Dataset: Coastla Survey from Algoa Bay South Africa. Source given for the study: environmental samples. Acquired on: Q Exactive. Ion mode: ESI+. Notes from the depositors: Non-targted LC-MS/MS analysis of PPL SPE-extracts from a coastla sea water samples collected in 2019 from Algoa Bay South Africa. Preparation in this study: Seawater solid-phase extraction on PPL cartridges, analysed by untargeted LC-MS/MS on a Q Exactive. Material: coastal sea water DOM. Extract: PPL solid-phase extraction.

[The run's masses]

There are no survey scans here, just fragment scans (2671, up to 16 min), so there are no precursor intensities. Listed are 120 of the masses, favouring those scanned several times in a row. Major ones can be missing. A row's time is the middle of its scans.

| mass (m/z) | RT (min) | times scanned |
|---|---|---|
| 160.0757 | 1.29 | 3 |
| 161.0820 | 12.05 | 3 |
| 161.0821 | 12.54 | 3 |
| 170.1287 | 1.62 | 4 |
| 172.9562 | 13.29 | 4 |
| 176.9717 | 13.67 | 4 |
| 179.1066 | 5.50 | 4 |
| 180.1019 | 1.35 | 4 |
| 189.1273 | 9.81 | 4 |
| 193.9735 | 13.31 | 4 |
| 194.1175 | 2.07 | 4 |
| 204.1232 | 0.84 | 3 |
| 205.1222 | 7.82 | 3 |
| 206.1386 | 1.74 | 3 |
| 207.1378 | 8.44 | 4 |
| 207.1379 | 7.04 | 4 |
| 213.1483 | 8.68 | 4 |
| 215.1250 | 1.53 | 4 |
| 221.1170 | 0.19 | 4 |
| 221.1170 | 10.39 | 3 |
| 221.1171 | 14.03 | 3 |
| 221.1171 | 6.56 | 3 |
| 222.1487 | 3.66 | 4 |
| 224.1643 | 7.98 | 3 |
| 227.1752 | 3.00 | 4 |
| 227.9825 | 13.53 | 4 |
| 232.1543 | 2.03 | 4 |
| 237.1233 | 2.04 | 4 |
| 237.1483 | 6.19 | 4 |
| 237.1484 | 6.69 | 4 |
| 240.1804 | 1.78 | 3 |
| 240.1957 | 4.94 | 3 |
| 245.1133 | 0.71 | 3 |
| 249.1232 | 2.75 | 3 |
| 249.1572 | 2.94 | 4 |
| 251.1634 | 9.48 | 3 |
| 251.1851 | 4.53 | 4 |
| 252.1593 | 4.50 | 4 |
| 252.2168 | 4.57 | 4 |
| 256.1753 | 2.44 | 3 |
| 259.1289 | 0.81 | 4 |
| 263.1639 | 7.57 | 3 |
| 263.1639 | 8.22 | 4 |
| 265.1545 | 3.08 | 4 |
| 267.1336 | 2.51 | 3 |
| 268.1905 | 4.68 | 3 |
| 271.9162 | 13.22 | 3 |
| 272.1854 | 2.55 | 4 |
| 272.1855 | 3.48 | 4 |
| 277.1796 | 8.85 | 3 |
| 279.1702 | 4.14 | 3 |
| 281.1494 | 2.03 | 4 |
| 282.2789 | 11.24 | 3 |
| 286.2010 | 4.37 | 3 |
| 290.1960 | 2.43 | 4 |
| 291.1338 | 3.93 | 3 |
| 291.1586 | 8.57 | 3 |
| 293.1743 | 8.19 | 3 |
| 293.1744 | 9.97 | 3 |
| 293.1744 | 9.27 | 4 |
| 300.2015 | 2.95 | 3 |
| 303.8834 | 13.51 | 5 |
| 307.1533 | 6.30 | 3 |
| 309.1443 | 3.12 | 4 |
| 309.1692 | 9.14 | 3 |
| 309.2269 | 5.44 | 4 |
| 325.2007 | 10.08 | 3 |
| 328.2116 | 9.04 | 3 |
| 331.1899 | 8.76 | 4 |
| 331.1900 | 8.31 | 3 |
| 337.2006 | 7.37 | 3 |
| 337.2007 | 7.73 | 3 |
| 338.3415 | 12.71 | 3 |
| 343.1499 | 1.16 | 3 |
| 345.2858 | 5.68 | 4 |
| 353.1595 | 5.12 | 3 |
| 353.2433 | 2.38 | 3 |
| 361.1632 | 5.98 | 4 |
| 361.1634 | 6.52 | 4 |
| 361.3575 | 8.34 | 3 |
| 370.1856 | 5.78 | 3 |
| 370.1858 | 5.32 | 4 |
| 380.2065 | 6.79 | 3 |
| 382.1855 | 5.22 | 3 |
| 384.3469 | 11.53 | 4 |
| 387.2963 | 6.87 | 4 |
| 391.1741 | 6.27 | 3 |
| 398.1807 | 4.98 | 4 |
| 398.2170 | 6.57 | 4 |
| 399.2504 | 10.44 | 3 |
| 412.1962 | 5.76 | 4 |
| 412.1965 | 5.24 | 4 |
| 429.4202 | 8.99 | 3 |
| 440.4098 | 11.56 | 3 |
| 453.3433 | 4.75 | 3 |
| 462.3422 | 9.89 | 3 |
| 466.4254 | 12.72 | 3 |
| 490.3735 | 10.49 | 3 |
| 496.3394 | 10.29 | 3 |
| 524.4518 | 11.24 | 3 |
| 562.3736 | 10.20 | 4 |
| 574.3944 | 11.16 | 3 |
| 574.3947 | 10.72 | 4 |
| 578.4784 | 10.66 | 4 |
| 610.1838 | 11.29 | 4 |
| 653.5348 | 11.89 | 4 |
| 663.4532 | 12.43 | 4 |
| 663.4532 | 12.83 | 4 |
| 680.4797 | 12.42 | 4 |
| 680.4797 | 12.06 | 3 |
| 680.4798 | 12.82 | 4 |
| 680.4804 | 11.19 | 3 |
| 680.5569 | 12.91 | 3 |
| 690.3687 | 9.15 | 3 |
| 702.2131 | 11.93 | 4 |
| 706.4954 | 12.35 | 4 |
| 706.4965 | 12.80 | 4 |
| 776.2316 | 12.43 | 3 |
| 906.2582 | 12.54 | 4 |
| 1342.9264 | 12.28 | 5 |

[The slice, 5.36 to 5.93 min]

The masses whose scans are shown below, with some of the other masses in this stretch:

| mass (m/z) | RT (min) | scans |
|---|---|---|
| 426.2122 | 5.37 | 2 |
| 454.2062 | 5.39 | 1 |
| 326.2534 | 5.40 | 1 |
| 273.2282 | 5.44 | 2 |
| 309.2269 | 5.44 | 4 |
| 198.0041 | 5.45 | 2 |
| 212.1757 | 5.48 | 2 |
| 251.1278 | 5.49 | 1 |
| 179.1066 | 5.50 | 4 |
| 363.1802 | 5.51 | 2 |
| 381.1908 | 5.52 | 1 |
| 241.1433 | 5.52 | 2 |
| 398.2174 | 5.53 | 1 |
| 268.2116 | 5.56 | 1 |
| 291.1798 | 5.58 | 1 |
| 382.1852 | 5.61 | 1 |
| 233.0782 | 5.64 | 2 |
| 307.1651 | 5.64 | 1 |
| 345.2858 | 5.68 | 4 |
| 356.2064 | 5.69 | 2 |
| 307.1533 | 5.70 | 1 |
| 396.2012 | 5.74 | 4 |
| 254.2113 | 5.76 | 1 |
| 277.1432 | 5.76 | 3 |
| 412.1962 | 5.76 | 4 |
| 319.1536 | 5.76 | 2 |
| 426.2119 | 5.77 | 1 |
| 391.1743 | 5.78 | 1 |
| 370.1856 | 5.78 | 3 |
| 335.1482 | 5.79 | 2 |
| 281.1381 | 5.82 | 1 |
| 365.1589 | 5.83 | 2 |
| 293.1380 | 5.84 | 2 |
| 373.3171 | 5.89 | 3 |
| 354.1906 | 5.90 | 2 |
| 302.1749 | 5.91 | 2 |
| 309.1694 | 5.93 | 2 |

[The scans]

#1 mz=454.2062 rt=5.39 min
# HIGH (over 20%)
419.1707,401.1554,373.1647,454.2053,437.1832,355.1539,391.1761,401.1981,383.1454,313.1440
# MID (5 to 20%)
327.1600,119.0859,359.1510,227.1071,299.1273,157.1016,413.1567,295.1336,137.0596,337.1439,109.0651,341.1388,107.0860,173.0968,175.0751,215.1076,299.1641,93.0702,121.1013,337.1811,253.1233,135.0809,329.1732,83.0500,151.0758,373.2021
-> Ion C22H32NO9+, likely [M+NH4]+ of C22H28O9; structure open.
Annotated peaks:
  83.0500 C5H7O+
  93.0702 C7H9+
  107.0860 C8H11+
  109.0651 C7H9O+
  119.0859 C9H11+
  135.0809 C9H11O+
  137.0596 C8H9O2+
  151.0758 C9H11O2+
  157.1016 C12H13+
  173.0968 C12H13O+
  175.0751 C11H11O2+
  215.1076 C14H15O2+
  227.1071 C15H15O2+
  295.1336 C19H19O3+
  299.1641 C19H23O3+
  313.1440 C19H21O4+
  327.1600 C20H23O4+
  337.1439 C21H21O4+
  341.1388 C20H21O5+
  355.1539 C21H23O5+
  359.1510 C20H23O6+
  373.1647 C21H25O6+
  391.1761 C21H27O7+
  419.1707 C22H27O8+
  454.2053 C22H32NO9+ (precursor)

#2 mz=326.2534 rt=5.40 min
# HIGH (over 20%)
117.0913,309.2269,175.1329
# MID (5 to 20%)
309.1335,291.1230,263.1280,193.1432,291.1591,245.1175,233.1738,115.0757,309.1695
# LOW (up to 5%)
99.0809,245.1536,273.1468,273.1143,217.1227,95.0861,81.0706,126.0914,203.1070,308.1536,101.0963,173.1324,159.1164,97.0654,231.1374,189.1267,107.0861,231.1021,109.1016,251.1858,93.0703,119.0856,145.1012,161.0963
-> Ion C15H36NO6+, likely [M+NH4]+ of C15H32O6; structure open. Class: Organooxygen compounds.
Annotated peaks:
  99.0809 C6H11O+
  115.0757 C6H11O2+
  117.0913 C6H13O2+
  175.1329 C9H19O3+
  193.1432 C9H21O4+
  309.2269 C15H33O6+

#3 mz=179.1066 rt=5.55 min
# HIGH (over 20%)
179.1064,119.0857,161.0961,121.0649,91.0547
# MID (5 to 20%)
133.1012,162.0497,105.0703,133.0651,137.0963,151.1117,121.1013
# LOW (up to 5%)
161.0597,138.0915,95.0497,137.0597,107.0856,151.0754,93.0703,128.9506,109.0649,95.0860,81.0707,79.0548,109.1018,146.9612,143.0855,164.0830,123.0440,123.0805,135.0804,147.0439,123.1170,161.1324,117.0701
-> Composition C11H15O2+; not identified further.
Annotated peaks:
  91.0547 C7H7+
  105.0703 C8H9+
  119.0857 C9H11+
  121.0649 C8H9O+
  133.0651 C9H9O+
  137.0963 C9H13O+
  151.1117 C10H15O+
  161.0961 C11H13O+
  179.1064 C11H15O2+ (precursor)

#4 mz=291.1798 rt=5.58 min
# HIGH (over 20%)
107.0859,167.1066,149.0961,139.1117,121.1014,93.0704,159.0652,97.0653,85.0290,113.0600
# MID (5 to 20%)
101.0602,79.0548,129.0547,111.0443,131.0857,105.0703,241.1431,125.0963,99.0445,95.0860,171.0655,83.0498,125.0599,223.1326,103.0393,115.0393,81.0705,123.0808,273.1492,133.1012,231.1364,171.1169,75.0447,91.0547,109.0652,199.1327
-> Ion C14H27O6+, likely [M+H]+ of C14H26O6; structure open.
Annotated peaks:
  75.0447 C3H7O2+
  79.0548 C6H7+
  81.0705 C6H9+
  83.0498 C5H7O+
  85.0290 C4H5O2+
  91.0547 C7H7+
  93.0704 C7H9+
  95.0860 C7H11+
  97.0653 C6H9O+
  99.0445 C5H7O2+
  101.0602 C5H9O2+
  103.0393 C4H7O3+
  105.0703 C8H9+
  107.0859 C8H11+
  109.0652 C7H9O+
  111.0443 C6H7O2+
  113.0600 C6H9O2+
  115.0393 C5H7O3+
  123.0808 C8H11O+
  125.0599 C7H9O2+
  125.0963 C8H13O+
  129.0547 C6H9O3+
  131.0857 C10H11+
  139.1117 C9H15O+
  149.0961 C10H13O+
  159.0652 C7H11O4+
  171.1169 C13H15+
  199.1327 C11H19O3+
  223.1326 C13H19O3+
  241.1431 C13H21O4+

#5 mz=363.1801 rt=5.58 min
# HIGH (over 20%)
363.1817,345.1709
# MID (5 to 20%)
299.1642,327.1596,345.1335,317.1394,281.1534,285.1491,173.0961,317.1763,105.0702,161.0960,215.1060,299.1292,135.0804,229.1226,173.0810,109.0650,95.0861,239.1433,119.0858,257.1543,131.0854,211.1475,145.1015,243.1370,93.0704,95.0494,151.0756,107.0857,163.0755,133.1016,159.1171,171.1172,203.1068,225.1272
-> Composition C20H27O6+; not identified further.
Annotated peaks:
  93.0704 C7H9+
  95.0494 C6H7O+
  95.0861 C7H11+
  105.0702 C8H9+
  107.0857 C8H11+
  109.0650 C7H9O+
  119.0858 C9H11+
  131.0854 C10H11+
  135.0804 C9H11O+
  151.0756 C9H11O2+
  159.1171 C12H15+
  161.0960 C11H13O+
  163.0755 C10H11O2+
  171.1172 C13H15+
  173.0810 C8H13O4+
  173.0961 C12H13O+
  203.1068 C13H15O2+
  225.1272 C16H17O+
  229.1226 C15H17O2+
  239.1433 C17H19O+
  257.1543 C17H21O2+
  281.1534 C19H21O2+
  285.1491 C18H21O3+
  299.1292 C18H19O4+
  299.1642 C19H23O3+
  317.1394 C18H21O5+
  317.1763 C19H25O4+
  327.1596 C20H23O4+
  345.1709 C20H25O5+
  363.1817 C20H27O6+ (precursor)

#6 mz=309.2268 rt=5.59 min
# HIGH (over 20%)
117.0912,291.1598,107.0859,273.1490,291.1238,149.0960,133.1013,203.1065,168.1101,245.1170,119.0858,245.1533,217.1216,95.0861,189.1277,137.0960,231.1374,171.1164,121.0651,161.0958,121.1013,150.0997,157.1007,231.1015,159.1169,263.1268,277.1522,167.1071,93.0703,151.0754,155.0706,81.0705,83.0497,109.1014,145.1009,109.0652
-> Elutes with scan 2, and together they fit one molecule, C15H32O6, as [M+NH4]+ there and [M+H]+ here. So this ion is probably C15H33O6+.
Annotated peaks:
  81.0705 C6H9+
  83.0497 C5H7O+
  93.0703 C7H9+
  95.0861 C7H11+
  107.0859 C8H11+
  109.0652 C7H9O+
  109.1014 C8H13+
  117.0912 C6H13O2+
  119.0858 C9H11+
  121.0651 C8H9O+
  137.0960 C9H13O+
  149.0960 C10H13O+
  151.0754 C9H11O2+
  155.0706 C8H11O3+
  157.1007 C12H13+
  159.1169 C12H15+
  161.0958 C11H13O+
  167.1071 C10H15O2+

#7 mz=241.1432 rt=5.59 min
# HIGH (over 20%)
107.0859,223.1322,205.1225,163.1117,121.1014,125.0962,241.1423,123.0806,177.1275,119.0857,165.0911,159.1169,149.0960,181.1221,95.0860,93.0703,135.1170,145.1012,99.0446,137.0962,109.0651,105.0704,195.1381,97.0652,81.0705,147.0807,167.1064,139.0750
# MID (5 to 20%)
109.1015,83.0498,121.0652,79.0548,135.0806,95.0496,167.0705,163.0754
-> Losses from the precursor: H2O to 223.1322, 2 H2O to 205.1225, C2H4O2 to 181.1221, CH2O2 + H2O to 177.1275. Small ions: 163.1117 C11H15O+, 149.0960 C10H13O+, 137.0962 C9H13O+, 135.1170 C10H15+, 135.0806 C9H11O+, 125.0962 C8H13O+, 123.0806 C8H11O+, 121.0652 C8H9O+, 119.0857 C9H11+, 109.1015 C8H13+, 109.0651 C7H9O+, 107.0859 C8H11+, 105.0704 C8H9+, 99.0446 C5H7O2+, 97.0652 C6H9O+, 95.0860 C7H11+, 95.0496 C6H7O+, 93.0703 C7H9+, 83.0498 C5H7O+, 81.0705 C6H9+, 79.0548 C6H7+. No formula scored well. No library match.

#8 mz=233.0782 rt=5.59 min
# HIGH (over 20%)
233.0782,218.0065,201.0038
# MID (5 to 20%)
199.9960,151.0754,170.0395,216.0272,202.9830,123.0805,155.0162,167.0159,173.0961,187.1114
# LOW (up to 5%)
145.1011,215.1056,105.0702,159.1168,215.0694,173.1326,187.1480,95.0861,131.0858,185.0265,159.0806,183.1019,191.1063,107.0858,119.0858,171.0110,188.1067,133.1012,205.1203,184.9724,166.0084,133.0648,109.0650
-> Tentative composition C11H14NaO4+. This scan alone may not settle the call.

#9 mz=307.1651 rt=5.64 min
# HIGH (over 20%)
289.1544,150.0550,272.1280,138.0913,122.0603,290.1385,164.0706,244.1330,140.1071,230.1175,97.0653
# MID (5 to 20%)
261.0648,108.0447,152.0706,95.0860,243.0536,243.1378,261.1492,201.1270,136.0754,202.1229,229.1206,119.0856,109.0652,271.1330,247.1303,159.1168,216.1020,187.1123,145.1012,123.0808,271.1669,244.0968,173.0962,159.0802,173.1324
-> Composition C16H23N2O4+; not identified further.
Annotated peaks:
  95.0860 C7H11+
  97.0653 C6H9O+
  108.0447 C6H6NO+
  109.0652 C7H9O+
  119.0856 C9H11+
  122.0603 C7H8NO+
  123.0808 C8H11O+
  136.0754 C8H10NO+
  138.0913 C8H12NO+
  140.1071 C8H14NO+
  150.0550 C8H8NO2+
  152.0706 C8H10NO2+
  159.0802 C11H11O+
  159.1168 C12H15+
  164.0706 C9H10NO2+
  173.0962 C12H13O+
  173.1324 C13H17+
  187.1123 C13H15O+
  201.1270 C14H17O+
  202.1229 C13H16NO+
  216.1020 C13H14NO2+
  230.1175 C14H16NO2+
  244.0968 C14H14NO3+
  244.1330 C15H18NO2+
  272.1280 C16H18NO3+
  290.1385 C16H20NO4+

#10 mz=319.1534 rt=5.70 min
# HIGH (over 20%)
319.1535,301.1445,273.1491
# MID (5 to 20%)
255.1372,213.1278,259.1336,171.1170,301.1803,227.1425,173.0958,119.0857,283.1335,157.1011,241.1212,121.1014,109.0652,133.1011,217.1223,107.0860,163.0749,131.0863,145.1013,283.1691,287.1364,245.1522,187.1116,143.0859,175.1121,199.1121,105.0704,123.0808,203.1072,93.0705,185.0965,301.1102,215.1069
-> Composition C18H23O5+; not identified further.
Annotated peaks:
  93.0705 C7H9+
  105.0704 C8H9+
  107.0860 C8H11+
  109.0652 C7H9O+
  119.0857 C9H11+
  123.0808 C8H11O+
  131.0863 C10H11+
  143.0859 C11H11+
  157.1011 C12H13+
  163.0749 C10H11O2+
  171.1170 C13H15+
  173.0958 C12H13O+
  175.1121 C12H15O+
  185.0965 C13H13O+
  187.1116 C13H15O+
  199.1121 C14H15O+
  203.1072 C13H15O2+
  213.1278 C15H17O+
  215.1069 C14H15O2+
  217.1223 C14H17O2+
  259.1336 C16H19O3+
  273.1491 C17H21O3+
  283.1335 C18H19O3+
  301.1445 C18H21O4+
  319.1535 C18H23O5+ (precursor)

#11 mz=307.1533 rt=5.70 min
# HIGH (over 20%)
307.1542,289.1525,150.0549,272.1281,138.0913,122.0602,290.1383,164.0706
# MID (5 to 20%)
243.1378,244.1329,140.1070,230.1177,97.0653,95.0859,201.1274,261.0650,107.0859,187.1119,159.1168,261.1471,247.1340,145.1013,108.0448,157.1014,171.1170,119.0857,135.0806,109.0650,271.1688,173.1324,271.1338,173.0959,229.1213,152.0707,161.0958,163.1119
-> Ion C17H23O5+, likely [M+H]+ of C17H22O5; structure open.

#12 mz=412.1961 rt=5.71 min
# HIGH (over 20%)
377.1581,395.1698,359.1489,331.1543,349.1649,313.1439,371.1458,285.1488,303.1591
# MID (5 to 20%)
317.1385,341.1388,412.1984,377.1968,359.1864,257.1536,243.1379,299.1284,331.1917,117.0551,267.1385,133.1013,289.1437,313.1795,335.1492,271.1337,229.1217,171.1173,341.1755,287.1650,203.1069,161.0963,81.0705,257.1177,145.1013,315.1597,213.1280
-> Ion C20H30NO8+, likely [M+NH4]+ of C20H26O8; structure open.
Annotated peaks:
  81.0705 C6H9+
  117.0551 C5H9O3+
  161.0963 C11H13O+
  171.1173 C13H15+
  203.1069 C13H15O2+
  213.1280 C15H17O+
  243.1379 C16H19O2+
  257.1536 C17H21O2+
  267.1385 C18H19O2+
  271.1337 C17H19O3+
  285.1488 C18H21O3+
  287.1650 C18H23O3+
  289.1437 C17H21O4+
  299.1284 C18H19O4+
  303.1591 C18H23O4+
  313.1439 C19H21O4+
  315.1597 C19H23O4+
  317.1385 C18H21O5+
  331.1543 C19H23O5+
  335.1492 C18H23O6+
  341.1388 C20H21O5+
  349.1649 C19H25O6+
  359.1489 C20H23O6+
  395.1698 C20H27O8+
  412.1984 C20H30NO8+ (precursor)

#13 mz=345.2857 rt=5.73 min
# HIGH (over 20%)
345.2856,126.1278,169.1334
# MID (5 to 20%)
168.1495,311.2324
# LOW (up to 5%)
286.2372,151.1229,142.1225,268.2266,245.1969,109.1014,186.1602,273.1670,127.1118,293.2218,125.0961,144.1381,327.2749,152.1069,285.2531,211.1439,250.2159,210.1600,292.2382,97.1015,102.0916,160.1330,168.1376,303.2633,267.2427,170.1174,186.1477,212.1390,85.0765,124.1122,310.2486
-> Tentative formulas, best first: C17H37N4O3+ 0.84. Top candidate: [M+H]+ of C17H36N4O3. Under C17H37N4O3+: fragment formulas: 245.1969 C11H25N4O2+, 186.1602 C9H20N3O+, 169.1334 C9H17N2O+, 168.1495 C9H18N3+, 152.1069 C9H14NO+, 151.1229 C9H15N2+, 144.1381 C8H18NO+, 142.1225 C8H16NO+, 127.1118 C8H15O+, 126.1278 C8H16N+, 125.0961 C8H13O+, 109.1014 C8H13+. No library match.

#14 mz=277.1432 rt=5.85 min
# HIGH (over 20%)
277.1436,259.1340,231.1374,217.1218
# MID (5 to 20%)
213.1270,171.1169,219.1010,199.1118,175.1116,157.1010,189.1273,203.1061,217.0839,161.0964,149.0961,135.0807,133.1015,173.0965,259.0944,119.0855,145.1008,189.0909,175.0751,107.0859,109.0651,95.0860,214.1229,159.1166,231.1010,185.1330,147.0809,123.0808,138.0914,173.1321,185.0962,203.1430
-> Composition C16H21O4+; not identified further.
Annotated peaks:
  95.0860 C7H11+
  107.0859 C8H11+
  109.0651 C7H9O+
  119.0855 C9H11+
  123.0808 C8H11O+
  135.0807 C9H11O+
  147.0809 C10H11O+
  149.0961 C10H13O+
  157.1010 C12H13+
  159.1166 C12H15+
  161.0964 C11H13O+
  171.1169 C13H15+
  173.0965 C12H13O+
  173.1321 C13H17+
  175.0751 C11H11O2+
  175.1116 C12H15O+
  185.0962 C13H13O+
  185.1330 C14H17+
  189.0909 C12H13O2+
  189.1273 C13H17O+
  199.1118 C14H15O+
  203.1430 C14H19O+
  213.1270 C15H17O+
  217.1218 C14H17O2+
  259.1340 C16H19O3+
  277.1436 C16H21O4+ (precursor)

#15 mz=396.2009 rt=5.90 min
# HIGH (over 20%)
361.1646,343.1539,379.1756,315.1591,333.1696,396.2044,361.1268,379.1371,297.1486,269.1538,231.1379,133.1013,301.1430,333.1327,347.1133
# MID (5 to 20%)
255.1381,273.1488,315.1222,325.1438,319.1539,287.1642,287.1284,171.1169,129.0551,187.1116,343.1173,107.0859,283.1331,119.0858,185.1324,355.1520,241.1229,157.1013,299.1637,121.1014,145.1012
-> Ion C20H30NO7+, likely [M+NH4]+ of C20H26O7; structure open.
Annotated peaks:
  107.0859 C8H11+
  119.0858 C9H11+
  129.0551 C6H9O3+
  157.1013 C12H13+
  171.1169 C13H15+
  185.1324 C14H17+
  187.1116 C13H15O+
  231.1379 C15H19O2+
  255.1381 C17H19O2+
  269.1538 C18H21O2+
  273.1488 C17H21O3+
  283.1331 C18H19O3+
  287.1284 C17H19O4+
  287.1642 C18H23O3+
  297.1486 C19H21O3+
  315.1591 C19H23O4+
  319.1539 C18H23O5+
  325.1438 C20H21O4+
  333.1696 C19H25O5+
  343.1539 C20H23O5+
  361.1646 C20H25O6+
  379.1756 C20H27O7+
  396.2044 C20H30NO7+ (precursor)

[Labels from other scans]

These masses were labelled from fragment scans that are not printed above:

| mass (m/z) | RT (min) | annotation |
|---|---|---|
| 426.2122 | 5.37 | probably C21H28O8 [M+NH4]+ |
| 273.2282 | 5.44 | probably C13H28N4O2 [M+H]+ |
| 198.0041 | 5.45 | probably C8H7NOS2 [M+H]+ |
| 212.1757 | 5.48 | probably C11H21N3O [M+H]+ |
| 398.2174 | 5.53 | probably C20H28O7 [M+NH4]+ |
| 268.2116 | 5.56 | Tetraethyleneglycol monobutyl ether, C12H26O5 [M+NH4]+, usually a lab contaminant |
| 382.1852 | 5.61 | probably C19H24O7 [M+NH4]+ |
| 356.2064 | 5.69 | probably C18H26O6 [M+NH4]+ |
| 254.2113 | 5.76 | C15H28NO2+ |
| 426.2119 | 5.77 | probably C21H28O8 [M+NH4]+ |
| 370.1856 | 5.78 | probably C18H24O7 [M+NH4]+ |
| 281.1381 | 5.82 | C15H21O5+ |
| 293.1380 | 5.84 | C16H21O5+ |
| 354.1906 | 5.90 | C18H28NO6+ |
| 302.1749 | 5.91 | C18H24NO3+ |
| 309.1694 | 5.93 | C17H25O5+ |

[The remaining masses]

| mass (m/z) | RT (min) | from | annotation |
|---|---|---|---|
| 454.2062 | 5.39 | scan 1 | probably C22H28O9 [M+NH4]+ |
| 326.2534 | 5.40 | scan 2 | probably C15H32O6 [M+NH4]+ |
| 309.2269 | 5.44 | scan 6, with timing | probably [M+H]+ of the molecule that gives 326.2534 (C15H32O6) |
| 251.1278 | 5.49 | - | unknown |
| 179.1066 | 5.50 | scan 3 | C11H15O2+ |
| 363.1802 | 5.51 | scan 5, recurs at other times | C20H27O6+ (perhaps background, or a peak's tail) |
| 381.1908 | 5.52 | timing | probably [M+H]+ of the molecule that gives 398.2174 (C20H28O7) |
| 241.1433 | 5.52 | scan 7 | unknown |
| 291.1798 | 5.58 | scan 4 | probably C14H26O6 [M+H]+ |
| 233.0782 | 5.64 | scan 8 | tentatively C11H14NaO4+ |
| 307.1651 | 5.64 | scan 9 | C16H23N2O4+ |
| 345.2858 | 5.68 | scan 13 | unknown |
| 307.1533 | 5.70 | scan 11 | probably C17H22O5 [M+H]+ |
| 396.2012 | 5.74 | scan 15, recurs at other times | probably C20H26O7 [M+NH4]+ (perhaps background, or a peak's tail) |
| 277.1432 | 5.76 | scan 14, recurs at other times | C16H21O4+ (perhaps background, or a peak's tail) |
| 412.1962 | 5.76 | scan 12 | probably C20H26O8 [M+NH4]+ |
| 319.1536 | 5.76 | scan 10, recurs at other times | C18H23O5+ (perhaps background, or a peak's tail) |
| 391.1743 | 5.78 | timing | probably [M+H-H2O]+ of the molecule that gives 426.2119 (C21H28O8) |
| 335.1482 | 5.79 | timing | probably [M+H-H2O]+ of the molecule that gives 370.1856 (C18H24O7) |
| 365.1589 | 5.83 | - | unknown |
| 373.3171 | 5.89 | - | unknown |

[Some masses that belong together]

- At 5.40 min, 2 masses probably come from one molecule, C15H32O6: 326.2534 [M+NH4]+ and 309.2269 [M+H]+.
- At 5.53 min, 2 masses probably come from one molecule, C20H28O7: 398.2174 [M+NH4]+ and 381.1908 [M+H]+.
- At 5.77 min, 2 masses probably come from one molecule, C21H28O8: 426.2119 [M+NH4]+ and 391.1743 [M+H-H2O]+.
- At 5.78 min, 2 masses probably come from one molecule, C18H24O7: 370.1856 [M+NH4]+ and 335.1482 [M+H-H2O]+.